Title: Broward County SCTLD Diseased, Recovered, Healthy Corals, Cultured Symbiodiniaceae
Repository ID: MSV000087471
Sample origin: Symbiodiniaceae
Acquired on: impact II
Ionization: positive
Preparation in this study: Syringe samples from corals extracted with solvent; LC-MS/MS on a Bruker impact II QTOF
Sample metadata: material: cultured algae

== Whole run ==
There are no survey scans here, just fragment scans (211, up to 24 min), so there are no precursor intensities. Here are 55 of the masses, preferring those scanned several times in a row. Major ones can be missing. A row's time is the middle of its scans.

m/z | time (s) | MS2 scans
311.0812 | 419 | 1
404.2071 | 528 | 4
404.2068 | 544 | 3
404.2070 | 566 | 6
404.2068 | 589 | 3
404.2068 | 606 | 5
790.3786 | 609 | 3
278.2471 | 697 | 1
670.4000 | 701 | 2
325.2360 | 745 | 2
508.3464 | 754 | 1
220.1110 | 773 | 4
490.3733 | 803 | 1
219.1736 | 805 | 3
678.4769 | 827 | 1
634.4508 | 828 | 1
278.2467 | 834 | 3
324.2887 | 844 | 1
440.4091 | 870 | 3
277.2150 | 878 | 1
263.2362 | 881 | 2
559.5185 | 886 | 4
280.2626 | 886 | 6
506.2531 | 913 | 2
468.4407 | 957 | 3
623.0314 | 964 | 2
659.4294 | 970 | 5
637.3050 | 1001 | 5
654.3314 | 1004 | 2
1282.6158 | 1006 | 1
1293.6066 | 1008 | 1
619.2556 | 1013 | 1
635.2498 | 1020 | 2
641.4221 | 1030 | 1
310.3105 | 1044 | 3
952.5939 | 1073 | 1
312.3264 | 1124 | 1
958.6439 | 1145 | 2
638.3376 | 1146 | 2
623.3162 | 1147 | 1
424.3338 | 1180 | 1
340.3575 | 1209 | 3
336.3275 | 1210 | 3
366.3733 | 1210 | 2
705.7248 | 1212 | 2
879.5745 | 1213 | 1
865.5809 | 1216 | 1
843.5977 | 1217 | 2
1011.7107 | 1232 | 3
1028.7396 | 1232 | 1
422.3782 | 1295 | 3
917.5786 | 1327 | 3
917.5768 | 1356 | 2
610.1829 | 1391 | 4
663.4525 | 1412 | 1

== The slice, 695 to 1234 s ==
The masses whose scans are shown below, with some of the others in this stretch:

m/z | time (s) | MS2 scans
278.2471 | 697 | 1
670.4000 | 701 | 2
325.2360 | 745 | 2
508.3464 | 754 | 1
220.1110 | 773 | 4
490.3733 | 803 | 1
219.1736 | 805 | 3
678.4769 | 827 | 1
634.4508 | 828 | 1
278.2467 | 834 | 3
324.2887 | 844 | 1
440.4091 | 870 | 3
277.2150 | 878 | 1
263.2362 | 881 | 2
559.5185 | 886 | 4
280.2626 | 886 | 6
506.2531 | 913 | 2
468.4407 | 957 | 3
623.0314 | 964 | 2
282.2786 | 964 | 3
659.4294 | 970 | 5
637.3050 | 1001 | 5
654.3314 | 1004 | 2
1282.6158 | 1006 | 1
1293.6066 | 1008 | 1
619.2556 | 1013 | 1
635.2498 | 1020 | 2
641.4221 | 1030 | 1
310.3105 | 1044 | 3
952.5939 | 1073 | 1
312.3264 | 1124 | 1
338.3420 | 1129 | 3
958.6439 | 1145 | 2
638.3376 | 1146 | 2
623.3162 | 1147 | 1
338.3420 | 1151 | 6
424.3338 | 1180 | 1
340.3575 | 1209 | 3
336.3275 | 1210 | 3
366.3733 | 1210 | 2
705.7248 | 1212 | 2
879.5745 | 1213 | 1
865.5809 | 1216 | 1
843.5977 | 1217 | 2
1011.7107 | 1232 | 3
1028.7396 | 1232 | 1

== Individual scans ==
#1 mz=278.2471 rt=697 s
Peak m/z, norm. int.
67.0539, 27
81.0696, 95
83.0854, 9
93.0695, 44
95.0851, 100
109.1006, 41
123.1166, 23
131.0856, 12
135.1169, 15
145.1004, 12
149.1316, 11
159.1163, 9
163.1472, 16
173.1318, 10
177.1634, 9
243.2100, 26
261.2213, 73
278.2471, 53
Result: Ion formula C18H32NO+; adduct and structure open. (p = 0.96).
Peak assignments: m/z 67.0539 C5H7+; m/z 81.0696 C6H9+; m/z 83.0854 C6H11+; m/z 93.0695 C7H9+; m/z 95.0851 C7H11+; m/z 109.1006 C8H13+; m/z 123.1166 C9H15+; m/z 131.0856 C10H11+; m/z 135.1169 C10H15+; m/z 145.1004 C11H13+; m/z 149.1316 C11H17+; m/z 163.1472 C12H19+; m/z 177.1634 C13H21+; m/z 243.2100 C18H27+; m/z 261.2213 C18H29O+; m/z 278.2471 precursor

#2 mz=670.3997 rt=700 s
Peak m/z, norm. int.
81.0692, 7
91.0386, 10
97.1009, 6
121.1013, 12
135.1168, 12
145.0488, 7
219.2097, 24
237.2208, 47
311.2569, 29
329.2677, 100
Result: Fragments with one fitting formula: 135.1168 C10H15+, 121.1013 C9H13+, 97.1009 C7H13+, 91.0386 C3H7O3+. Tentative formulas, best first: C31H60NO14+ 0.25. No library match.

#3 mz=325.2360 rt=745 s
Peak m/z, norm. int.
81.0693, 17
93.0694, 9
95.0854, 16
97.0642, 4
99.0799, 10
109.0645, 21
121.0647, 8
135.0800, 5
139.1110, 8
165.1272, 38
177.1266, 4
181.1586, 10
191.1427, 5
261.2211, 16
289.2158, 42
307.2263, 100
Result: Ion C19H33O4+, likely [M+H]+ of C19H32O4; structure open. (p = 0.93).
Peak assignments: m/z 81.0693 C6H9+; m/z 93.0694 C7H9+; m/z 95.0854 C7H11+; m/z 97.0642 C6H9O+; m/z 99.0799 C6H11O+; m/z 109.0645 C7H9O+; m/z 121.0647 C8H9O+; m/z 135.0800 C9H11O+; m/z 139.1110 C9H15O+; m/z 165.1272 C11H17O+; m/z 177.1266 C12H17O+; m/z 181.1586 C12H21O+; m/z 191.1427 C13H19O+; m/z 261.2211 C18H29O+; m/z 289.2158 C19H29O2+; m/z 307.2263 C19H31O3+

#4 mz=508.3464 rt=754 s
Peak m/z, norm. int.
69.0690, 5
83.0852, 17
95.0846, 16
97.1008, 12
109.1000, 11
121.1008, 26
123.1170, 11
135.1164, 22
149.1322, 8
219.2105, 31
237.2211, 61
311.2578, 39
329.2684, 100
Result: Fragments with one fitting formula: 149.1322 C11H17+, 135.1164 C10H15+, 123.1170 C9H15+, 121.1008 C9H13+, 97.1008 C7H13+, 83.0852 C6H11+, 69.0690 C5H9+. Tentative formulas, best first: C29H50NO4S+ 0.40; C25H50NO9+ 0.28. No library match.

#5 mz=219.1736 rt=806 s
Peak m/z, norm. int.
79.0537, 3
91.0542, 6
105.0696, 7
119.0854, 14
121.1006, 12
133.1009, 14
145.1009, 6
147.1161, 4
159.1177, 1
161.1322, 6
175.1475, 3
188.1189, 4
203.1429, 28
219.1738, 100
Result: Ion formula C15H23O+; adduct and structure open. (p = 1.00).
Peak assignments: m/z 79.0537 C6H7+; m/z 91.0542 C7H7+; m/z 105.0696 C8H9+; m/z 119.0854 C9H11+; m/z 121.1006 C9H13+; m/z 133.1009 C10H13+; m/z 145.1009 C11H13+; m/z 147.1161 C11H15+; m/z 159.1177 C12H15+; m/z 161.1322 C12H17+; m/z 175.1475 C13H19+; m/z 203.1429 C14H19O+; m/z 219.1738 precursor

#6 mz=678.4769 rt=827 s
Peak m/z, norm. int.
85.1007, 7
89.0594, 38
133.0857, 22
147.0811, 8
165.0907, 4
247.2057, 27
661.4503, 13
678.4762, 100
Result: Ion C35H68NO11+, likely [M+NH4]+ of C35H64O11; structure open. (p = 0.92).
Possible structures for C35H64O11 [M+NH4]+ (probability): CCCCCCCCCc1ccc(OCCOCCOCCOCCOCCOCCOCCOCCOCCOCCO)cc1, p=0.29; CCCCCCC(C)(C)c1ccc(OCCOCCOCCOCCOCCOCCOCCOCCOCCOCCO)cc1, p=0.14; CC(C)C(C)CC(C)(C)c1ccc(OCCOCCOCCOCCOCCOCCOCCOCCOCCOCCO)cc1, p=0.06; CC(C)CCCCCCc1ccc(OCCOCCOCCOCCOCCOCCOCCOCCOCCOCCO)cc1, p=0.03; something else, p=0.48
Peak assignments: m/z 85.1007 C6H13+; m/z 89.0594 C4H9O2+; m/z 133.0857 C6H13O3+; m/z 147.0811 C10H11O+; m/z 165.0907 C10H13O2+; m/z 247.2057 C17H27O+; m/z 661.4503 C35H65O11+; m/z 678.4762 precursor

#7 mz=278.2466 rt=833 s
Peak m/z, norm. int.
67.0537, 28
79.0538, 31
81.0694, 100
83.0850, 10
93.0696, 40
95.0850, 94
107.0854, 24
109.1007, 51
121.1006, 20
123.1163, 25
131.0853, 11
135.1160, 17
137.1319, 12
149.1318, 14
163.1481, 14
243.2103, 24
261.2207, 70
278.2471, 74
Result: Ion formula C18H32NO+; adduct and structure open. (p = 0.96).
Peak assignments: m/z 67.0537 C5H7+; m/z 79.0538 C6H7+; m/z 81.0694 C6H9+; m/z 83.0850 C6H11+; m/z 93.0696 C7H9+; m/z 95.0850 C7H11+; m/z 107.0854 C8H11+; m/z 109.1007 C8H13+; m/z 121.1006 C9H13+; m/z 123.1163 C9H15+; m/z 131.0853 C10H11+; m/z 135.1160 C10H15+; m/z 137.1319 C10H17+; m/z 149.1318 C11H17+; m/z 163.1481 C12H19+; m/z 243.2103 C18H27+; m/z 261.2207 C18H29O+; m/z 278.2471 precursor

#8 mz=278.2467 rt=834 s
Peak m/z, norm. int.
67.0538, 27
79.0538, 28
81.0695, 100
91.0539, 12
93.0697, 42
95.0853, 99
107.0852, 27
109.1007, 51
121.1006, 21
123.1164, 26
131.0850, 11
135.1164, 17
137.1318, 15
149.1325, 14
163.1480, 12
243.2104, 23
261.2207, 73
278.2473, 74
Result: Ion formula C18H32NO+; adduct and structure open. (p = 0.96).
Peak assignments: m/z 67.0538 C5H7+; m/z 79.0538 C6H7+; m/z 81.0695 C6H9+; m/z 91.0539 C7H7+; m/z 93.0697 C7H9+; m/z 95.0853 C7H11+; m/z 107.0852 C8H11+; m/z 109.1007 C8H13+; m/z 121.1006 C9H13+; m/z 123.1164 C9H15+; m/z 131.0850 C10H11+; m/z 135.1164 C10H15+; m/z 137.1318 C10H17+; m/z 149.1325 C11H17+; m/z 163.1480 C12H19+; m/z 243.2104 C18H27+; m/z 261.2207 C18H29O+; m/z 278.2473 precursor

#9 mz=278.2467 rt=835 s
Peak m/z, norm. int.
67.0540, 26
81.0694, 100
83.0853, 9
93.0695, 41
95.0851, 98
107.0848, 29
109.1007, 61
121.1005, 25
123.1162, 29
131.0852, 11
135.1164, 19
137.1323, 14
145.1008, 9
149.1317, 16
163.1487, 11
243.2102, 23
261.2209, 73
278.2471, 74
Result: Ion formula C18H32NO+; adduct and structure open. (p = 0.96).
Peak assignments: m/z 67.0540 C5H7+; m/z 81.0694 C6H9+; m/z 83.0853 C6H11+; m/z 93.0695 C7H9+; m/z 95.0851 C7H11+; m/z 107.0848 C8H11+; m/z 109.1007 C8H13+; m/z 121.1005 C9H13+; m/z 123.1162 C9H15+; m/z 131.0852 C10H11+; m/z 135.1164 C10H15+; m/z 137.1323 C10H17+; m/z 145.1008 C11H13+; m/z 149.1317 C11H17+; m/z 163.1487 C12H19+; m/z 243.2102 C18H27+; m/z 261.2209 C18H29O+; m/z 278.2471 precursor

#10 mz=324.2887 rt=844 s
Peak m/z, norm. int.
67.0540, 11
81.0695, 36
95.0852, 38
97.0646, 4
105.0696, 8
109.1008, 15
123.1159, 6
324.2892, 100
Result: Ion formula C20H38NO2+; adduct and structure open. (p = 1.00).
Peak assignments: m/z 67.0540 C5H7+; m/z 81.0695 C6H9+; m/z 95.0852 C7H11+; m/z 97.0646 C6H9O+; m/z 105.0696 C8H9+; m/z 109.1008 C8H13+; m/z 123.1159 C9H15+; m/z 324.2892 precursor

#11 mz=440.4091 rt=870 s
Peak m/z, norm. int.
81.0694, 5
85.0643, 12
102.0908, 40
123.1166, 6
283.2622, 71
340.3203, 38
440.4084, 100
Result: Ion C27H54NO3+, likely [M+H]+ of C27H53NO3; structure open. (p = 0.95). Class: Fatty Acyls.
Possible structures for C27H53NO3 [M+H]+ (probability): CCCCCCCCCCCCCCCC(=O)OCCN1C(C)(C)CC(O)CC1(C)C (in silico), p=0.20; something else, p=0.80
Peak assignments: m/z 81.0694 C6H9+; m/z 85.0643 C5H9O+; m/z 102.0908 C5H12NO+; m/z 123.1166 C9H15+; m/z 283.2622 C18H35O2+; m/z 340.3203 C21H42NO2+; m/z 440.4084 precursor

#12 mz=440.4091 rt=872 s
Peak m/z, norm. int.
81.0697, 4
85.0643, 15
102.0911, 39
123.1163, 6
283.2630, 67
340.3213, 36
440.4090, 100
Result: Ion C27H54NO3+, likely [M+H]+ of C27H53NO3; structure open. (p = 0.95).
Possible structures for C27H53NO3 [M+H]+ (probability): CCCCCCCCCCCCCCCC(=O)OCCN1C(C)(C)CC(O)CC1(C)C (in silico), p=0.20; something else, p=0.80
Peak assignments: m/z 81.0697 C6H9+; m/z 85.0643 C5H9O+; m/z 102.0911 C5H12NO+; m/z 123.1163 C9H15+; m/z 283.2630 C18H35O2+; m/z 340.3213 C21H42NO2+; m/z 440.4090 precursor

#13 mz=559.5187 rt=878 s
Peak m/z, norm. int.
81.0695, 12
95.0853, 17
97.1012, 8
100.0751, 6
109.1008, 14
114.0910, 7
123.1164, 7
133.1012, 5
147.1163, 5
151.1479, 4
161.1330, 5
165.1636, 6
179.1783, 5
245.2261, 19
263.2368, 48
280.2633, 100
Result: Ion formula C36H67N2O2+; adduct and structure open. (p = 0.99).
Peak assignments: m/z 81.0695 C6H9+; m/z 95.0853 C7H11+; m/z 97.1012 C7H13+; m/z 100.0751 C5H10NO+; m/z 109.1008 C8H13+; m/z 114.0910 C6H12NO+; m/z 123.1164 C9H15+; m/z 133.1012 C10H13+; m/z 147.1163 C11H15+; m/z 151.1479 C11H19+; m/z 161.1330 C12H17+; m/z 165.1636 C12H21+; m/z 179.1783 C13H23+; m/z 245.2261 C18H29+; m/z 263.2368 C18H31O+; m/z 280.2633 C18H34NO+

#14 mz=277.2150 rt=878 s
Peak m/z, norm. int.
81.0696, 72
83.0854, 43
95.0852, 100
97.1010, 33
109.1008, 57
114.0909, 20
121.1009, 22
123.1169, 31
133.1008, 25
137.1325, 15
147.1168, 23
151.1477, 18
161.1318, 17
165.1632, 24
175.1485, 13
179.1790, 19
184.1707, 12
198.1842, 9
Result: Ion formula probably C18H29O2+. (p = 0.76).
Peak assignments: m/z 81.0696 C6H9+; m/z 83.0854 C6H11+; m/z 95.0852 C7H11+; m/z 97.1010 C7H13+; m/z 109.1008 C8H13+; m/z 121.1009 C9H13+; m/z 123.1169 C9H15+; m/z 133.1008 C10H13+; m/z 137.1325 C10H17+; m/z 147.1168 C11H15+; m/z 151.1477 C11H19+; m/z 161.1318 C12H17+; m/z 165.1632 C12H21+; m/z 175.1485 C13H19+; m/z 179.1790 C13H23+

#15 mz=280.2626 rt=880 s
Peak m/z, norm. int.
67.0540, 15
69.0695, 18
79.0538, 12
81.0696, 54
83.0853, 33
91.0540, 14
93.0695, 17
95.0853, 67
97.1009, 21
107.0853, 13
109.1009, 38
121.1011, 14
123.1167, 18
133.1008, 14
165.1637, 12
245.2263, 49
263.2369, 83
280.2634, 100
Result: Ion formula C18H34NO+; adduct and structure open. (p = 1.00).
Peak assignments: m/z 67.0540 C5H7+; m/z 69.0695 C5H9+; m/z 79.0538 C6H7+; m/z 81.0696 C6H9+; m/z 83.0853 C6H11+; m/z 91.0540 C7H7+; m/z 93.0695 C7H9+; m/z 95.0853 C7H11+; m/z 97.1009 C7H13+; m/z 107.0853 C8H11+; m/z 109.1009 C8H13+; m/z 121.1011 C9H13+; m/z 123.1167 C9H15+; m/z 133.1008 C10H13+; m/z 165.1637 C12H21+; m/z 245.2263 C18H29+; m/z 263.2369 C18H31O+; m/z 280.2634 precursor

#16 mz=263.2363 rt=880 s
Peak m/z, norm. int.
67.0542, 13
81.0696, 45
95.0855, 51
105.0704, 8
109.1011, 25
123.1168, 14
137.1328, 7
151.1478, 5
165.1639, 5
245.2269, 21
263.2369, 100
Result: Ion formula C18H31O+; adduct and structure open. (p = 1.00).
Peak assignments: m/z 67.0542 C5H7+; m/z 81.0696 C6H9+; m/z 95.0855 C7H11+; m/z 105.0704 C8H9+; m/z 109.1011 C8H13+; m/z 123.1168 C9H15+; m/z 137.1328 C10H17+; m/z 151.1478 C11H19+; m/z 165.1639 C12H21+; m/z 245.2269 C18H29+; m/z 263.2369 precursor

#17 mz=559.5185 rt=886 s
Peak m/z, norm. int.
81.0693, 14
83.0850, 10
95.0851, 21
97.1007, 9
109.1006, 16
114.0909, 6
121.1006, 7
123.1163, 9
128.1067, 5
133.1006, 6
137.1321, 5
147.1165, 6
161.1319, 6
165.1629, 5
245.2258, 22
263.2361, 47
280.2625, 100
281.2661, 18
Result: Ion formula C36H67N2O2+; adduct and structure open. (p = 0.97).
Peak assignments: m/z 81.0693 C6H9+; m/z 83.0850 C6H11+; m/z 95.0851 C7H11+; m/z 97.1007 C7H13+; m/z 109.1006 C8H13+; m/z 114.0909 C6H12NO+; m/z 121.1006 C9H13+; m/z 123.1163 C9H15+; m/z 128.1067 C7H14NO+; m/z 133.1006 C10H13+; m/z 137.1321 C10H17+; m/z 147.1165 C11H15+; m/z 161.1319 C12H17+; m/z 165.1629 C12H21+; m/z 245.2258 C18H29+; m/z 263.2361 C18H31O+; m/z 280.2625 C18H34NO+

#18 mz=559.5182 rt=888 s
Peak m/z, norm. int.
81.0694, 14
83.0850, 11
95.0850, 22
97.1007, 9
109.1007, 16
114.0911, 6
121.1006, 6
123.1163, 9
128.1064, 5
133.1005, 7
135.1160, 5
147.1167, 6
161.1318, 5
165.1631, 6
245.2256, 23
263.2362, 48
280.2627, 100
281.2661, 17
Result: Ion formula C36H67N2O2+; adduct and structure open. (p = 0.97).
Peak assignments: m/z 81.0694 C6H9+; m/z 83.0850 C6H11+; m/z 95.0850 C7H11+; m/z 97.1007 C7H13+; m/z 109.1007 C8H13+; m/z 114.0911 C6H12NO+; m/z 121.1006 C9H13+; m/z 123.1163 C9H15+; m/z 128.1064 C7H14NO+; m/z 133.1005 C10H13+; m/z 135.1160 C10H15+; m/z 147.1167 C11H15+; m/z 161.1318 C12H17+; m/z 165.1631 C12H21+; m/z 245.2256 C18H29+; m/z 263.2362 C18H31O+; m/z 280.2627 C18H34NO+

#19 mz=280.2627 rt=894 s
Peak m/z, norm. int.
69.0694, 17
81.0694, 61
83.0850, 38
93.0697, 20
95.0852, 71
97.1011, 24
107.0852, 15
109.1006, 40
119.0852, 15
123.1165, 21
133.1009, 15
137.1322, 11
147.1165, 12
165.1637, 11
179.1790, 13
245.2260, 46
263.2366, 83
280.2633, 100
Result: Ion formula C18H34NO+; adduct and structure open. (p = 1.00). Class: Fatty Acyls.
Peak assignments: m/z 69.0694 C5H9+; m/z 81.0694 C6H9+; m/z 83.0850 C6H11+; m/z 93.0697 C7H9+; m/z 95.0852 C7H11+; m/z 97.1011 C7H13+; m/z 107.0852 C8H11+; m/z 109.1006 C8H13+; m/z 119.0852 C9H11+; m/z 123.1165 C9H15+; m/z 133.1009 C10H13+; m/z 137.1322 C10H17+; m/z 147.1165 C11H15+; m/z 165.1637 C12H21+; m/z 179.1790 C13H23+; m/z 245.2260 C18H29+; m/z 263.2366 C18H31O+; m/z 280.2633 precursor

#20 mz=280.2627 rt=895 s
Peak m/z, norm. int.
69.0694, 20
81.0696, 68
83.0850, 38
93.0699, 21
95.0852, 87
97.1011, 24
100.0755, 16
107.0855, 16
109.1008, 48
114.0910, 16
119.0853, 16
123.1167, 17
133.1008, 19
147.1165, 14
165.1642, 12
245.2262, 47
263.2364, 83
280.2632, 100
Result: Ion formula C18H34NO+; adduct and structure open. (p = 0.99).
Peak assignments: m/z 69.0694 C5H9+; m/z 81.0696 C6H9+; m/z 83.0850 C6H11+; m/z 93.0699 C7H9+; m/z 95.0852 C7H11+; m/z 97.1011 C7H13+; m/z 100.0755 C5H10NO+; m/z 107.0855 C8H11+; m/z 109.1008 C8H13+; m/z 114.0910 C6H12NO+; m/z 119.0853 C9H11+; m/z 123.1167 C9H15+; m/z 133.1008 C10H13+; m/z 147.1165 C11H15+; m/z 165.1642 C12H21+; m/z 245.2262 C18H29+; m/z 263.2364 C18H31O+; m/z 280.2632 precursor

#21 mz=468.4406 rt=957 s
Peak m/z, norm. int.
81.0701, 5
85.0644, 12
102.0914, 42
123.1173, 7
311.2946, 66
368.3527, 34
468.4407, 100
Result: Likely CCCCCCCCCCCCCCCCCC(=O)OCCN1C(C)(C)CC(O)CC1(C)C or a close isomer (C29H57NO3, [M+H]+). (p = 0.71).
Peak assignments: m/z 81.0701 C6H9+; m/z 85.0644 C5H9O+; m/z 102.0914 C5H12NO+; m/z 123.1173 C9H15+; m/z 311.2946 C20H39O2+; m/z 368.3527 C23H46NO2+; m/z 468.4407 precursor

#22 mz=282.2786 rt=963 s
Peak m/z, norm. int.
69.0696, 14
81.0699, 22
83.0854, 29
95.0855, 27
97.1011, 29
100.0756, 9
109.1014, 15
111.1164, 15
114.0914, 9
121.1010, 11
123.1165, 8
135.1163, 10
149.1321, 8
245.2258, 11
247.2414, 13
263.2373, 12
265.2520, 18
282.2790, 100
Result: C18H35NO, [M+H]+: FA 18:1 amide or an isomer (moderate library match).
Peak assignments: m/z 69.0696 C5H9+; m/z 81.0699 C6H9+; m/z 83.0854 C6H11+; m/z 95.0855 C7H11+; m/z 97.1011 C7H13+; m/z 100.0756 C5H10NO+; m/z 109.1014 C8H13+; m/z 111.1164 C8H15+; m/z 114.0914 C6H12NO+; m/z 121.1010 C9H13+; m/z 123.1165 C9H15+; m/z 135.1163 C10H15+; m/z 149.1321 C11H17+; m/z 247.2414 C18H31+; m/z 265.2520 C18H33O+; m/z 282.2790 precursor

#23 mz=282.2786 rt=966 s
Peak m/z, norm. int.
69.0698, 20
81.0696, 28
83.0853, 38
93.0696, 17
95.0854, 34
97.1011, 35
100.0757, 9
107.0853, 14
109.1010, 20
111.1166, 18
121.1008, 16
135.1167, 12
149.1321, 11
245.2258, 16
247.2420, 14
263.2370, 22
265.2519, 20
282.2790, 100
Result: Level 3: C18H35NO | [M+H]+ | FA 18:1 amide or isomer.
Peak assignments: m/z 69.0698 C5H9+; m/z 81.0696 C6H9+; m/z 83.0853 C6H11+; m/z 93.0696 C7H9+; m/z 95.0854 C7H11+; m/z 97.1011 C7H13+; m/z 100.0757 C5H10NO+; m/z 107.0853 C8H11+; m/z 109.1010 C8H13+; m/z 111.1166 C8H15+; m/z 121.1008 C9H13+; m/z 135.1167 C10H15+; m/z 149.1321 C11H17+; m/z 247.2420 C18H31+; m/z 265.2519 C18H33O+; m/z 282.2790 precursor

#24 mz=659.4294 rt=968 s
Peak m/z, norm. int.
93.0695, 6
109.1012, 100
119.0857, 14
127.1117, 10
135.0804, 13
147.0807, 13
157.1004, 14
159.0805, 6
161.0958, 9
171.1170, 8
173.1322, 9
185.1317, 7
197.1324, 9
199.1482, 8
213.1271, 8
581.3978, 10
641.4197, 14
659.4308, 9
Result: Tentative: Fucoxanthin (C42H58O6, [M+H]+), CC(=O)OC1CC(C)(C)C(=C=CC(C)=CC=CC(C)=CC=CC=C(C)C=CC=C(C)C(=O)CC23OC2(C)CC(O)CC3(C)C)C(C)(O)C1, or a close isomer.
Peak assignments: m/z 93.0695 C7H9+; m/z 109.1012 C8H13+; m/z 119.0857 C9H11+; m/z 127.1117 C8H15O+; m/z 135.0804 C9H11O+; m/z 147.0807 C10H11O+; m/z 157.1004 C12H13+; m/z 159.0805 C11H11O+; m/z 161.0958 C11H13O+; m/z 171.1170 C13H15+; m/z 173.1322 C13H17+; m/z 185.1317 C14H17+; m/z 197.1324 C15H17+; m/z 199.1482 C15H19+; m/z 213.1271 C15H17O+; m/z 659.4308 precursor

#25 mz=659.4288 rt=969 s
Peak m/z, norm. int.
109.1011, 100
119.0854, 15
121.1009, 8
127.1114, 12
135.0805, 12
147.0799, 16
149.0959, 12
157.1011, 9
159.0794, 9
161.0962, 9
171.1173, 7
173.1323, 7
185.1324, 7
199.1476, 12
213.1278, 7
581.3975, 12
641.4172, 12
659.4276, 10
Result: C42H58O6, [M+H]+: Fucoxanthin or an isomer (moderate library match). CC(=O)OC1CC(C)(C)C(=C=CC(C)=CC=CC(C)=CC=CC=C(C)C=CC=C(C)C(=O)CC23OC2(C)CC(O)CC3(C)C)C(C)(O)C1.
Peak assignments: m/z 109.1011 C8H13+; m/z 119.0854 C9H11+; m/z 121.1009 C9H13+; m/z 127.1114 C8H15O+; m/z 135.0805 C9H11O+; m/z 147.0799 C10H11O+; m/z 149.0959 C10H13O+; m/z 157.1011 C12H13+; m/z 159.0794 C11H11O+; m/z 161.0962 C11H13O+; m/z 171.1173 C13H15+; m/z 173.1323 C13H17+; m/z 185.1324 C14H17+; m/z 199.1476 C15H19+; m/z 213.1278 C15H17O+; m/z 659.4276 precursor

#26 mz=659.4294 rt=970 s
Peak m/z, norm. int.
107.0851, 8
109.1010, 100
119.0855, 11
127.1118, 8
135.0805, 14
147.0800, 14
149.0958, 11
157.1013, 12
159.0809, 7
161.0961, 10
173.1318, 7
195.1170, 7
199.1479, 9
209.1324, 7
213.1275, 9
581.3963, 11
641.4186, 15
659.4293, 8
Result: Formula C42H58O6, ion [M+H]+. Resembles Fucoxanthin (C(C=CC=C(C)C=CC=C(C)C(=O)CC12OC1(C)CC(O)CC2(C)C)=C(C)C=CC=C(C)C=C=C1C(C)(C)CC(OC(C)=O)CC1(C)O) but not peak for peak; possibly an isomer.
Peak assignments: m/z 107.0851 C8H11+; m/z 109.1010 C8H13+; m/z 119.0855 C9H11+; m/z 127.1118 C8H15O+; m/z 135.0805 C9H11O+; m/z 147.0800 C10H11O+; m/z 149.0958 C10H13O+; m/z 157.1013 C12H13+; m/z 159.0809 C11H11O+; m/z 161.0961 C11H13O+; m/z 173.1318 C13H17+; m/z 195.1170 C15H15+; m/z 199.1479 C15H19+; m/z 209.1324 C16H17+; m/z 213.1275 C15H17O+; m/z 659.4293 precursor

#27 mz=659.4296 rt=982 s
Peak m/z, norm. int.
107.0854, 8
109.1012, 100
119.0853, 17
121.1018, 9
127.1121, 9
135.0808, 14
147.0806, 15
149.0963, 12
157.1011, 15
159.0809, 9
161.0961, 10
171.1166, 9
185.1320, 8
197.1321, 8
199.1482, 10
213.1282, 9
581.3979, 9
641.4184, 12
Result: [M+H]+, C42H58O6, CC(=O)OC1CC(C)(C)C(=C=CC(C)=CC=CC(C)=CC=CC=C(C)C=CC=C(C)C(=O)CC23OC2(C)CC(O)CC3(C)C)C(C)(O)C1, Fucoxanthin [level 2].
Peak assignments: m/z 107.0854 C8H11+; m/z 109.1012 C8H13+; m/z 119.0853 C9H11+; m/z 121.1018 C9H13+; m/z 127.1121 C8H15O+; m/z 135.0808 C9H11O+; m/z 147.0806 C10H11O+; m/z 149.0963 C10H13O+; m/z 157.1011 C12H13+; m/z 159.0809 C11H11O+; m/z 161.0961 C11H13O+; m/z 171.1166 C13H15+; m/z 185.1320 C14H17+; m/z 197.1321 C15H17+; m/z 199.1482 C15H19+; m/z 213.1282 C15H17O+

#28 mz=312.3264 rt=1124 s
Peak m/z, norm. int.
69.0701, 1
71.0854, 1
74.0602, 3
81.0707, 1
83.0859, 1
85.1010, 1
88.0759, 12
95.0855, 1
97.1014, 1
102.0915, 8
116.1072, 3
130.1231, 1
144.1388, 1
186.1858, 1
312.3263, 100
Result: Tentatively Icosanamide, CCCCCCCCCCCCCCCCCCCC(N)=O or a related isomer (C20H41NO, [M+H]+). (p = 0.52). Class: Fatty Acyls.
Possible structures for C20H41NO [M+H]+ (probability): Icosanamide, CCCCCCCCCCCCCCCCCCCC(N)=O, p=0.35; something else, p=0.65
Peak assignments: m/z 69.0701 C5H9+; m/z 71.0854 C5H11+; m/z 74.0602 C3H8NO+; m/z 81.0707 C6H9+; m/z 83.0859 C6H11+; m/z 85.1010 C6H13+; m/z 88.0759 C4H10NO+; m/z 95.0855 C7H11+; m/z 97.1014 C7H13+; m/z 102.0915 C5H12NO+; m/z 116.1072 C6H14NO+; m/z 130.1231 C7H16NO+; m/z 144.1388 C8H18NO+; m/z 186.1858 C11H24NO+; m/z 312.3263 precursor

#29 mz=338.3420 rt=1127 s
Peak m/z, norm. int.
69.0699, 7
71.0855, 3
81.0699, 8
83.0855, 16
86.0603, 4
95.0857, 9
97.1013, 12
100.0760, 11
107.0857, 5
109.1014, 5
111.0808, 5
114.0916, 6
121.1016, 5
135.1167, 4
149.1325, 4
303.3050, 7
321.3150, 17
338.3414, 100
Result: Level 3: C22H43NO | [M+H]+ | FA 22:1 amide or isomer.
Peak assignments: m/z 69.0699 C5H9+; m/z 71.0855 C5H11+; m/z 81.0699 C6H9+; m/z 83.0855 C6H11+; m/z 86.0603 C4H8NO+; m/z 95.0857 C7H11+; m/z 97.1013 C7H13+; m/z 100.0760 C5H10NO+; m/z 107.0857 C8H11+; m/z 109.1014 C8H13+; m/z 111.0808 C7H11O+; m/z 114.0916 C6H12NO+; m/z 121.1016 C9H13+; m/z 135.1167 C10H15+; m/z 149.1325 C11H17+; m/z 303.3050 C22H39+; m/z 321.3150 C22H41O+; m/z 338.3414 precursor

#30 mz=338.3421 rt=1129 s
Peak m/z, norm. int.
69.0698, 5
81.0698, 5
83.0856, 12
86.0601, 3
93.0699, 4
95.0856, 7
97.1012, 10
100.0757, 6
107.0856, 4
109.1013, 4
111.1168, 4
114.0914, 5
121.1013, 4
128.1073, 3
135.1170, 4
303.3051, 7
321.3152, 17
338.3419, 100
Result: [M+H]+ of FA 22:1 amide, C22H43NO; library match, given at the level the spectrum supports.
Peak assignments: m/z 69.0698 C5H9+; m/z 81.0698 C6H9+; m/z 83.0856 C6H11+; m/z 86.0601 C4H8NO+; m/z 93.0699 C7H9+; m/z 95.0856 C7H11+; m/z 97.1012 C7H13+; m/z 100.0757 C5H10NO+; m/z 107.0856 C8H11+; m/z 109.1013 C8H13+; m/z 111.1168 C8H15+; m/z 114.0914 C6H12NO+; m/z 121.1013 C9H13+; m/z 128.1073 C7H14NO+; m/z 135.1170 C10H15+; m/z 303.3051 C22H39+; m/z 321.3152 C22H41O+; m/z 338.3419 precursor

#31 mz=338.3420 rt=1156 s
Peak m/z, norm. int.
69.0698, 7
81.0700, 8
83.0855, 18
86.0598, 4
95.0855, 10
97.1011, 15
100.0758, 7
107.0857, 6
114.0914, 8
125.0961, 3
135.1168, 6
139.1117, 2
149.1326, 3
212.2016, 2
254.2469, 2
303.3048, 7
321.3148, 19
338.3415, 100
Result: C22H43NO, [M+H]+: FA 22:1 amide or an isomer (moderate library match).
Peak assignments: m/z 81.0700 C6H9+; m/z 83.0855 C6H11+; m/z 86.0598 C4H8NO+; m/z 95.0855 C7H11+; m/z 97.1011 C7H13+; m/z 100.0758 C5H10NO+; m/z 107.0857 C8H11+; m/z 114.0914 C6H12NO+; m/z 125.0961 C8H13O+; m/z 135.1168 C10H15+; m/z 139.1117 C9H15O+; m/z 149.1326 C11H17+; m/z 212.2016 C13H26NO+; m/z 254.2469 C16H32NO+; m/z 303.3048 C22H39+; m/z 321.3148 C22H41O+; m/z 338.3415 precursor

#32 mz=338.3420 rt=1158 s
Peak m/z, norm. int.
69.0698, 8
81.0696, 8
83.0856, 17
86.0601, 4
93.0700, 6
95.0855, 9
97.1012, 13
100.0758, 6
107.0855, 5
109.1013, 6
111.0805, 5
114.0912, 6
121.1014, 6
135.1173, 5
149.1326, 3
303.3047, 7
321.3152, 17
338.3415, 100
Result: Level 3: C22H43NO | [M+H]+ | FA 22:1 amide or isomer. The chain is known only by its carbons and double bonds.
Peak assignments: m/z 69.0698 C5H9+; m/z 81.0696 C6H9+; m/z 83.0856 C6H11+; m/z 86.0601 C4H8NO+; m/z 93.0700 C7H9+; m/z 95.0855 C7H11+; m/z 97.1012 C7H13+; m/z 100.0758 C5H10NO+; m/z 107.0855 C8H11+; m/z 109.1013 C8H13+; m/z 111.0805 C7H11O+; m/z 114.0912 C6H12NO+; m/z 121.1014 C9H13+; m/z 135.1173 C10H15+; m/z 149.1326 C11H17+; m/z 303.3047 C22H39+; m/z 321.3152 C22H41O+; m/z 338.3415 precursor

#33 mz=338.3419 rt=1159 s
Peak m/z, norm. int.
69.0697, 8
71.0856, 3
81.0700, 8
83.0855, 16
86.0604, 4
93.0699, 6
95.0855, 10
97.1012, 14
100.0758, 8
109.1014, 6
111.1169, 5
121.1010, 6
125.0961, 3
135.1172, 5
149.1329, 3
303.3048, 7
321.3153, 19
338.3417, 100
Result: [M+H]+ of C22H43NO. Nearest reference: FA 22:1 amide; the fit is partial.
Peak assignments: m/z 69.0697 C5H9+; m/z 71.0856 C5H11+; m/z 81.0700 C6H9+; m/z 83.0855 C6H11+; m/z 86.0604 C4H8NO+; m/z 93.0699 C7H9+; m/z 95.0855 C7H11+; m/z 97.1012 C7H13+; m/z 100.0758 C5H10NO+; m/z 109.1014 C8H13+; m/z 111.1169 C8H15+; m/z 121.1010 C9H13+; m/z 125.0961 C8H13O+; m/z 135.1172 C10H15+; m/z 149.1329 C11H17+; m/z 303.3048 C22H39+; m/z 321.3153 C22H41O+; m/z 338.3417 precursor

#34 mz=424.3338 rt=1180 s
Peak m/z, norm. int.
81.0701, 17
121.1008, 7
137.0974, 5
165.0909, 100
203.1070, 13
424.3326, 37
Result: Fragments with one fitting formula: 121.1008 C9H13+, 81.0701 C6H9+. Tentative formulas, best first: C25H47NO2P+ 0.21. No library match.

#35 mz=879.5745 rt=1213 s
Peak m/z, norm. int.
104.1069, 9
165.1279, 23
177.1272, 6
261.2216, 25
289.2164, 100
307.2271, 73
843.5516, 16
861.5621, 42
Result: Mass differences fit H2O to 861.5621, 2 H2O to 843.5516. Fragments with one fitting formula: 165.1279 C11H17O+, 104.1069 C5H14NO+. No formula scored well. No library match.

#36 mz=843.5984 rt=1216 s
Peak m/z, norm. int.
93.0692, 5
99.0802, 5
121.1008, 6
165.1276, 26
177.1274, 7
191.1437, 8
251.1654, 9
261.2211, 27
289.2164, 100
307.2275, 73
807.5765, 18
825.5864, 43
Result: Mass differences fit H2O to 825.5864, 2 H2O to 807.5765. Fragments with one fitting formula: 121.1008 C9H13+. No formula scored well. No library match.

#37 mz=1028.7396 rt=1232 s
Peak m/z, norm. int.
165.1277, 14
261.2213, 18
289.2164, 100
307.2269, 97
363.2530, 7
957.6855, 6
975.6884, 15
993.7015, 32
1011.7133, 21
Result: Mass differences fit NH3 to 1011.7133, H2O + NH3 to 993.7015. No formula scored well. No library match.

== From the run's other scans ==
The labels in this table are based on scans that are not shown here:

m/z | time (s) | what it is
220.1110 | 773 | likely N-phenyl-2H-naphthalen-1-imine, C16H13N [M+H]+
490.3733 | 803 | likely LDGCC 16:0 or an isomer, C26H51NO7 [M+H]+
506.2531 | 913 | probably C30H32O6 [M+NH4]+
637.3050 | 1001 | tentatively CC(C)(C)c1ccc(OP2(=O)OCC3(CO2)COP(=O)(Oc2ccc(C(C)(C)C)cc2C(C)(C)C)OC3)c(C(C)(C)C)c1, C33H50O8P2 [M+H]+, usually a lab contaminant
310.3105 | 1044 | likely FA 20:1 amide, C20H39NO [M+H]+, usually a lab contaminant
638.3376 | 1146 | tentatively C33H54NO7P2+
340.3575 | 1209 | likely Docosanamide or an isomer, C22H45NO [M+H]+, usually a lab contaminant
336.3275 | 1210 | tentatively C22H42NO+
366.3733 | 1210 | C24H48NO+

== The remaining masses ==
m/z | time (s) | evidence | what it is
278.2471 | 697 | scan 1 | C18H32NO+
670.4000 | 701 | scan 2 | not assigned
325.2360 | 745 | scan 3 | probably C19H32O4 [M+H]+
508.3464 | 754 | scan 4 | not assigned
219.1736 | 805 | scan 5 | C15H23O+
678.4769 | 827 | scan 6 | probably C35H64O11 [M+NH4]+
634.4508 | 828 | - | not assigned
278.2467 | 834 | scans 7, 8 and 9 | C18H32NO+
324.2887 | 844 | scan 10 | C20H38NO2+
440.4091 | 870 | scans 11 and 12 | probably C27H53NO3 [M+H]+
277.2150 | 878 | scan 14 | tentatively C18H29O2+
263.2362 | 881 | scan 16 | C18H31O+
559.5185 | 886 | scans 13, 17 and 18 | C36H67N2O2+
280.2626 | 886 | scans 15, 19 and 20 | C18H34NO+
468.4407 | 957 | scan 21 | likely CCCCCCCCCCCCCCCCCC(=O)OCCN1C(C)(C)CC(O)CC1(C)C or an isomer, C29H57NO3 [M+H]+, usually a lab contaminant
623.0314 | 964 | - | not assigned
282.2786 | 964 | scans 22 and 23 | tentatively FA 18:1 amide or an isomer, C18H35NO [M+H]+, usually a lab contaminant
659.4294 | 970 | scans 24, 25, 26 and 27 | putatively Fucoxanthin, C42H58O6 [M+H]+
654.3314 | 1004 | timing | probably [M+NH4]+ of the molecule that gives 637.3050 (C33H50O8P2), usually a lab contaminant
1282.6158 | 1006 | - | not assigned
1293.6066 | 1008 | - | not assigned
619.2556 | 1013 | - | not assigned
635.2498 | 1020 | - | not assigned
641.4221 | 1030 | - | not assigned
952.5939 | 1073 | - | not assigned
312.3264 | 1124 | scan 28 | tentatively Icosanamide or an isomer, C20H41NO [M+H]+
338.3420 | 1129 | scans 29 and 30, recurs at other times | putatively FA 22:1 amide, C22H43NO [M+H]+, usually a lab contaminant (perhaps background, or a peak's tail)
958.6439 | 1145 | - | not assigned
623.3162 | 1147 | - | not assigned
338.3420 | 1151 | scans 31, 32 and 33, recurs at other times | tentatively FA 22:1 amide or an isomer, C22H43NO [M+H]+, usually a lab contaminant (perhaps background, or a peak's tail)
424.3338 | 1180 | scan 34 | not assigned
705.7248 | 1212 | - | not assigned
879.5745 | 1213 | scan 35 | not assigned
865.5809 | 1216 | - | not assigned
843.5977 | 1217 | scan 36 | not assigned
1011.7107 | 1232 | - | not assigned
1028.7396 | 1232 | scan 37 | not assigned

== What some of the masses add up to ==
- At 1001 s, 2 masses probably come from one molecule, tentatively CC(C)(C)c1ccc(OP2(=O)OCC3(CO2)COP(=O)(Oc2ccc(C(C)(C)C)cc2C(C)(C)C)OC3)c(C(C)(C)C)c1 (C33H50O8P2), usually a lab contaminant: 637.3050 [M+H]+ and 654.3314 [M+NH4]+.